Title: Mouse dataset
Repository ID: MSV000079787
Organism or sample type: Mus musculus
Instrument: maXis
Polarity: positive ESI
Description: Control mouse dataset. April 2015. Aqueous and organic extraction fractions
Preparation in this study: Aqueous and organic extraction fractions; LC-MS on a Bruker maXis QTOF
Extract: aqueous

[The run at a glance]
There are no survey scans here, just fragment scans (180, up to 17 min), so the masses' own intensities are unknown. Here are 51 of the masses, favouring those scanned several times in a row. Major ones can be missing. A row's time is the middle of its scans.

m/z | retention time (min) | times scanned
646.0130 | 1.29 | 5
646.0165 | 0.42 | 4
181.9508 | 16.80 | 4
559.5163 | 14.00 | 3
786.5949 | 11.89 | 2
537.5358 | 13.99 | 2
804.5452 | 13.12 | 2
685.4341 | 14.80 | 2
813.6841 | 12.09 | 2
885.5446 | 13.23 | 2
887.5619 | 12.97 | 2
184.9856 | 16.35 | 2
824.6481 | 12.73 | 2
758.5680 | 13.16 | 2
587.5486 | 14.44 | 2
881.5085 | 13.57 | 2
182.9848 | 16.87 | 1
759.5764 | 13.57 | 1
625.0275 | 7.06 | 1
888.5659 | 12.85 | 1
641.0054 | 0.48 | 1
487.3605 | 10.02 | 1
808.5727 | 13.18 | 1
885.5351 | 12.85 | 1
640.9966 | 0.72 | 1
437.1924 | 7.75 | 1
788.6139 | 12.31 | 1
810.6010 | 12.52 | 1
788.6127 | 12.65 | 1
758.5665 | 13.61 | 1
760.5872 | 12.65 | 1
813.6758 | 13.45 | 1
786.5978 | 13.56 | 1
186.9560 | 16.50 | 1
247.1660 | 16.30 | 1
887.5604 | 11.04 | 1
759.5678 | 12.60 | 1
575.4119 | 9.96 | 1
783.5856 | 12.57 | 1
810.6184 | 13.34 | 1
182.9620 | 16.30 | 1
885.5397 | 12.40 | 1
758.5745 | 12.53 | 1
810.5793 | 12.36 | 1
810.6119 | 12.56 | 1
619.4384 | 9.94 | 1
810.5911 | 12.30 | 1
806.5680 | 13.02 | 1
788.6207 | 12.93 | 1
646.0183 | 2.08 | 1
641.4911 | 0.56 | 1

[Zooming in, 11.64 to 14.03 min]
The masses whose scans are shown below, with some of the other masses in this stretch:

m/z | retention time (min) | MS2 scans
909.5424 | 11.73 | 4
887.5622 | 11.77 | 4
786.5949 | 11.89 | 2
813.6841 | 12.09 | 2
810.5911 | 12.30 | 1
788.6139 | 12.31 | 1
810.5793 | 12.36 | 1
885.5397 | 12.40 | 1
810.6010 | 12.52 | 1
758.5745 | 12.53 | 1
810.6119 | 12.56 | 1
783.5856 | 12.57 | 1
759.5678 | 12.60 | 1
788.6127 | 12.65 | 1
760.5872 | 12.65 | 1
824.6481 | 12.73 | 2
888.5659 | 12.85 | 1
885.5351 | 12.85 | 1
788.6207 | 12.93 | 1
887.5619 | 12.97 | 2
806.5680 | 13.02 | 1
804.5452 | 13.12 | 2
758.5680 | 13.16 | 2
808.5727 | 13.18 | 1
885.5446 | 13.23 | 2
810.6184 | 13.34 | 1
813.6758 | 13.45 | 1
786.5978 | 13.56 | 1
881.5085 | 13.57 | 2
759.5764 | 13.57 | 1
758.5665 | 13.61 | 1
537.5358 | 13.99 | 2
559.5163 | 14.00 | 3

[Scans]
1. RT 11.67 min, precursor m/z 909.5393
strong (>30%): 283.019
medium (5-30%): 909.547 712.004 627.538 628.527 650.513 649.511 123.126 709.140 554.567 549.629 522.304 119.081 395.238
Tentatively the lipid PI 38:4 (C47H83O13P, [M+Na]+). (p = 0.57).
Assigned peaks:
909.547 = C47H83NaO13P+ precursor
627.538 = C36H77NaO4P+

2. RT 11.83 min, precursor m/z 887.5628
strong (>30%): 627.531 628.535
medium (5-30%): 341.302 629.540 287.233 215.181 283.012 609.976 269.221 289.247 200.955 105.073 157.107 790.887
Appears at about the same time as scan 1, and the two masses fit one molecule, C47H83O13P, as [M+Na]+ there and [M+H]+ here. That would make the ion C47H84O13P+.
Assigned peaks:
627.531 = C41H71O4+
341.302 = C21H41O3+
283.012 = C15H8O4P+

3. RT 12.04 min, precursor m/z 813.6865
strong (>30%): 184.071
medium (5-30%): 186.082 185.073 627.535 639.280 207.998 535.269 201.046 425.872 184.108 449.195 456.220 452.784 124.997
Level 3: SM 42:2;O2 | C47H93N2O6P | [M+H]+. Sum composition; the individual chains are not resolved.
Assigned peaks:
184.108 = C6H19NO3P+
124.997 = C4HN2O3+

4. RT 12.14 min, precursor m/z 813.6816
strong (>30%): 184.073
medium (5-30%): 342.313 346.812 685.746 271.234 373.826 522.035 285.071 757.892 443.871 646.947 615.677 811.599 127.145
sphingomyelin; SM 42:2;O2; C47H93N2O6P; [M+H]+.
Assigned peaks:
615.677 = C44H87+ (C3H7N2O6P lost)
342.313 = C24H40N+
184.073 = C5H15NO4P+

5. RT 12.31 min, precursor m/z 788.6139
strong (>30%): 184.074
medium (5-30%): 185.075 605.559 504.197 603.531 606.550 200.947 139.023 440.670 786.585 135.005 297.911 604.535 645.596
Fragments are those of a phosphatidylcholine. Mass fits PC 36:1, C44H86NO8P, as [M+H]+. Sum composition; the individual chains are not resolved.
Assigned peaks:
603.531 = C39H71O4+

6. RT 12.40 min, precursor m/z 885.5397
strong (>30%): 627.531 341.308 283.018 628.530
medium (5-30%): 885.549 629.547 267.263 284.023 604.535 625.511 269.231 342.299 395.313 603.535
Formula: undetermined. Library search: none.

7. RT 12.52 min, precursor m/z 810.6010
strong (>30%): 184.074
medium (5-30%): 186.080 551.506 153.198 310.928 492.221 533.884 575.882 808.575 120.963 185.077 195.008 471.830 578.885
[M+H]+ of PC 38:4, C46H84NO8P (rule-based lipid annotation). Only the total of carbons and double bonds is known.
Assigned peaks:
551.506 = C38H65NO+•

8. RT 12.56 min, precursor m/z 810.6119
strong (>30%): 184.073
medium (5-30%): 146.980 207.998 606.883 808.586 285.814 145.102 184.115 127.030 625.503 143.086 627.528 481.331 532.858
Formula: undetermined. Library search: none.

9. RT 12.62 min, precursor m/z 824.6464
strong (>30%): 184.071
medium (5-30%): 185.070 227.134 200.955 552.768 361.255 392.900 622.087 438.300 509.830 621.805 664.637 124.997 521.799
Lipid: PC O-40:4 (C48H90NO7P, [M+H]+).
Assigned peaks:
664.637 = C46H82NO+

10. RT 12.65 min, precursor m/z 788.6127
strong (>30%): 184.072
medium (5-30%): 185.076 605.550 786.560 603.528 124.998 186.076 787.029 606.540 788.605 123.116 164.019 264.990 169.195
[M+H]+ of PC 36:1, C44H86NO8P (rule-based lipid annotation). Sum composition; the individual chains are not resolved.
Assigned peaks:
788.605 = C44H87NO8P+ precursor
606.540 = C38H72NO4+ (C6H15O4P lost)
605.550 = C39H73O4+ (C5H14NO4P lost)
184.072 = C5H15NO4P+
169.195 = C12H25+
124.998 = C2H6O4P+
123.116 = C9H15+

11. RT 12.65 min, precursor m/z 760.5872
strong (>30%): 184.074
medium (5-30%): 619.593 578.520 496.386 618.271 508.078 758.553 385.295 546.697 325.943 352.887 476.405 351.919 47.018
phosphatidylcholine; PC 34:1; C42H82NO8P; [M+H]+. Only the total of carbons and double bonds is known.
Assigned peaks:
385.295 = C22H41O5+

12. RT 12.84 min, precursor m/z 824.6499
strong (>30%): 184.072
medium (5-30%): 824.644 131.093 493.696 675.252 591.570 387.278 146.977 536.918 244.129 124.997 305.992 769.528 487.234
Probably PC O-40:4, C48H90NO7P, as [M+H]+. (p = 0.74).
Assigned peaks:
824.644 = C48H91NO7P+ precursor
591.570 = C39H75O3+
244.129 = C8H23NO5P+
184.072 = C5H15NO4P+

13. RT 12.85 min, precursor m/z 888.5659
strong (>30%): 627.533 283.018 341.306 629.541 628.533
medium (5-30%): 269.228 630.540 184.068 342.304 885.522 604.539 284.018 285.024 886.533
Tentatively the lipid PI 36:1 (C45H85O13P, [M+Na]+). The selected precursor is its M+1 isotope peak. (p = 0.67)

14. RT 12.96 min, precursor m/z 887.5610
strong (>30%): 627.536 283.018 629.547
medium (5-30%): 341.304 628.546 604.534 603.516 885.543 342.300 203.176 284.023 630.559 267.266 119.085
C47H84O13P+; most likely C47H83O13P as [M+H]+. No structure assigned. (p = 0.74).
Assigned peaks:
629.547 = C41H73O4+
627.536 = C41H71O4+
603.516 = C35H71O7+
341.304 = C21H41O3+
267.266 = C18H35O+
119.085 = C9H11+

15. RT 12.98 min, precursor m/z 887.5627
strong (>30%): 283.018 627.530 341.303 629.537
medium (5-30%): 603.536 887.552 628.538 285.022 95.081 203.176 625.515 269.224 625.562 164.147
Best ion formula, uncertain: C47H84O13P+.

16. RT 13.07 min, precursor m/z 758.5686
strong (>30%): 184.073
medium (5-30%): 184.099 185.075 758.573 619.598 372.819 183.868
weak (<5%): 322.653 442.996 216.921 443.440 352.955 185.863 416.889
[M+H]+ of PC 34:2, C42H80NO8P (rule-based lipid annotation).
Assigned peaks:
758.573 = C42H81NO8P+ precursor
619.598 = C41H79O3+ (CH2NO5P lost)
184.073 = C5H15NO4P+

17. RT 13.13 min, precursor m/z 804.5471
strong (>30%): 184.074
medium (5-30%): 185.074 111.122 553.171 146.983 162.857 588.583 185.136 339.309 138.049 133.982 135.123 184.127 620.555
Probably PC 38:7, C46H78NO8P, as [M+H]+. This scan alone may not settle the call. (p = 0.77).
Assigned peaks:
146.983 = C4H4O4P+

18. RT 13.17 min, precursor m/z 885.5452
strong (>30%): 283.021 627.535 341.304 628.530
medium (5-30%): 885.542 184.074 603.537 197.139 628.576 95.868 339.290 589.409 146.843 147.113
Tentatively the lipid PI 36:2 (C45H83O13P, [M+Na]+). (p = 0.57).
Assigned peaks:
885.542 = C45H83NaO13P+ precursor
603.537 = C39H71O4+
341.304 = C21H41O3+
339.290 = C21H39O3+

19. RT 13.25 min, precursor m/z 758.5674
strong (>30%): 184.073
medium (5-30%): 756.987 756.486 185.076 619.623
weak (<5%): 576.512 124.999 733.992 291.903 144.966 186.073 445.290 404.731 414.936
phosphatidylcholine; PC 34:2; C42H80NO8P; [M+H]+. Only the total of carbons and double bonds is known.
Assigned peaks:
184.073 = C5H15NO4P+
124.999 = C2H6O4P+

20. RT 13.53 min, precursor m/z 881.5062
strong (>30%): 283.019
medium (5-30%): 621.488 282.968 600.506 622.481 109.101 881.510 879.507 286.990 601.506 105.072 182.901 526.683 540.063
Tentatively the lipid PI 36:4 (C45H79O13P, [M+Na]+). This scan alone may not settle the call. (p = 0.68).
Assigned peaks:
109.101 = C8H13+

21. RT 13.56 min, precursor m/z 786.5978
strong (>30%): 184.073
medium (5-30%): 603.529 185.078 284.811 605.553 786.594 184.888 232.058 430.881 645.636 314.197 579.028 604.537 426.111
[M+H]+ of PC 36:2, C44H84NO8P (rule-based lipid annotation).
Assigned peaks:
786.594 = C44H85NO8P+ precursor
604.537 = C35H75NO4P+ (C9H10O4 lost)
603.529 = C39H71O4+ (C5H14NO4P lost)
314.197 = C16H28NO5+
184.073 = C5H15NO4P+

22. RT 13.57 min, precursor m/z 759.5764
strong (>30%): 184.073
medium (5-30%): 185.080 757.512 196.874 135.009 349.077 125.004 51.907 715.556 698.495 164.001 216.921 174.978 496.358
Tentatively the lipid PC 34:2 (C42H80NO8P, [M+H]+). The selected precursor is its M+1 isotope peak. (p = 0.50)

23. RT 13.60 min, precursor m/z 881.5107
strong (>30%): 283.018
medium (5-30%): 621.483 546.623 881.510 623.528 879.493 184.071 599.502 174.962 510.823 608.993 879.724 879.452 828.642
C45H79NaO13P+; most likely C45H79O13P as [M+Na]+. No structure assigned. (p = 0.74) Class: Glycerophospholipids.

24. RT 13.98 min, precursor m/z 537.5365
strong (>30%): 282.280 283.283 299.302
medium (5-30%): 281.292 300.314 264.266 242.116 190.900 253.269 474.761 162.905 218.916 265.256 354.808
C34H69N2O2+; most likely C34H68N2O2 as [M+H]+. No structure assigned. This scan alone may not settle the call. (p = 0.71).
Possible structures for C34H68N2O2 [M+H]+ (probability):
N-[2-(hexadecanoylamino)ethyl]hexadecanamide, CCCCCCCCCCCCCCCC(=O)NCCNC(=O)CCCCCCCCCCCCCCC, p=0.25
2-hexyl-N-[2-(2-hexyldecanoylamino)ethyl]decanamide, CCCCCCCCC(CCCCCC)C(=O)NCCNC(=O)C(CCCCCC)CCCCCCCC, p=0.03
something else, p=0.72
Assigned peaks:
282.280 = C18H36NO+
281.292 = C18H37N2+
264.266 = C18H34N+

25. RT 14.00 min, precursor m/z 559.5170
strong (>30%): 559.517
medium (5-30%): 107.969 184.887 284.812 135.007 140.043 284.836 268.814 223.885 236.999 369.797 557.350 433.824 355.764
Elutes with scan 24, and the two masses fit one molecule, C34H68N2O2, as [M+H]+ there and [M+Na]+ here. So this ion is probably C34H68N2NaO2+.

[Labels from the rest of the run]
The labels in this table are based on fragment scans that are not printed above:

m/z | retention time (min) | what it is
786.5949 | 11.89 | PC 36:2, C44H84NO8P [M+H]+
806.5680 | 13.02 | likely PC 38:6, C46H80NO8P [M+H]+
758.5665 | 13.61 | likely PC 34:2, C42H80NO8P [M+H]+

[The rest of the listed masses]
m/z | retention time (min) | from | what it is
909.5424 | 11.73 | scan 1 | tentatively PI 38:4, C47H83O13P [M+Na]+
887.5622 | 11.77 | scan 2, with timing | probably [M+H]+ of the molecule that gives 909.5424 (tentatively PI 38:4)
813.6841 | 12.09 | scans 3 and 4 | SM 42:2;O2, C47H93N2O6P [M+H]+
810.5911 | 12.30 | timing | probably [M+Na]+ of the molecule that gives 788.6139 (PC 36:1)
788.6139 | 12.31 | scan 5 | PC 36:1, C44H86NO8P [M+H]+
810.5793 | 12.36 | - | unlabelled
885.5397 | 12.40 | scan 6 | unlabelled
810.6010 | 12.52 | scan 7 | PC 38:4, C46H84NO8P [M+H]+
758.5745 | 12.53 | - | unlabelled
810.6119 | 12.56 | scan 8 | unlabelled
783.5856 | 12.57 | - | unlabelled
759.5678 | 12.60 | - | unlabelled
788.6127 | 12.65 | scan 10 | PC 36:1, C44H86NO8P [M+H]+
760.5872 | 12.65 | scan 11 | PC 34:1, C42H82NO8P [M+H]+
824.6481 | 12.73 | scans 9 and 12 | PC O-40:4, C48H90NO7P [M+H]+
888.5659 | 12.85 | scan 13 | perhaps an isotope peak of C45H85NaO13P+
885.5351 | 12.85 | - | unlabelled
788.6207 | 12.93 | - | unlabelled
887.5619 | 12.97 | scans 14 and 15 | probably C47H83O13P [M+H]+
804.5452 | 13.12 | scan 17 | likely PC 38:7, C46H78NO8P [M+H]+
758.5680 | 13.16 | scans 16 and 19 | PC 34:2, C42H80NO8P [M+H]+
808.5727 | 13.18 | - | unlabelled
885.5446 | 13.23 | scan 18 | tentatively PI 36:2, C45H83O13P [M+Na]+
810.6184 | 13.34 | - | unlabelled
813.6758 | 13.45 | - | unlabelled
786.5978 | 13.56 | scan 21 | PC 36:2, C44H84NO8P [M+H]+
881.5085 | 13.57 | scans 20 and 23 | tentatively PI 36:4, C45H79O13P [M+Na]+
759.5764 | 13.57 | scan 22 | perhaps an isotope peak of C42H81NO8P+
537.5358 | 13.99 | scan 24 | probably C34H68N2O2 [M+H]+
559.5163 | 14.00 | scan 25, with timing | probably [M+Na]+ of the molecule that gives 537.5358 (C34H68N2O2)

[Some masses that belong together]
- At 11.73 min, 2 masses probably come from one molecule, tentatively PI 38:4 (C47H83O13P): 909.5424 [M+Na]+ and 887.5622 [M+H]+.
- At 12.31 min, 2 masses probably come from one molecule, PC 36:1 (C44H86NO8P): 788.6139 [M+H]+ and 810.5911 [M+Na]+.
- At 13.99 min, 2 masses probably come from one molecule, C34H68N2O2: 537.5358 [M+H]+ and 559.5163 [M+Na]+.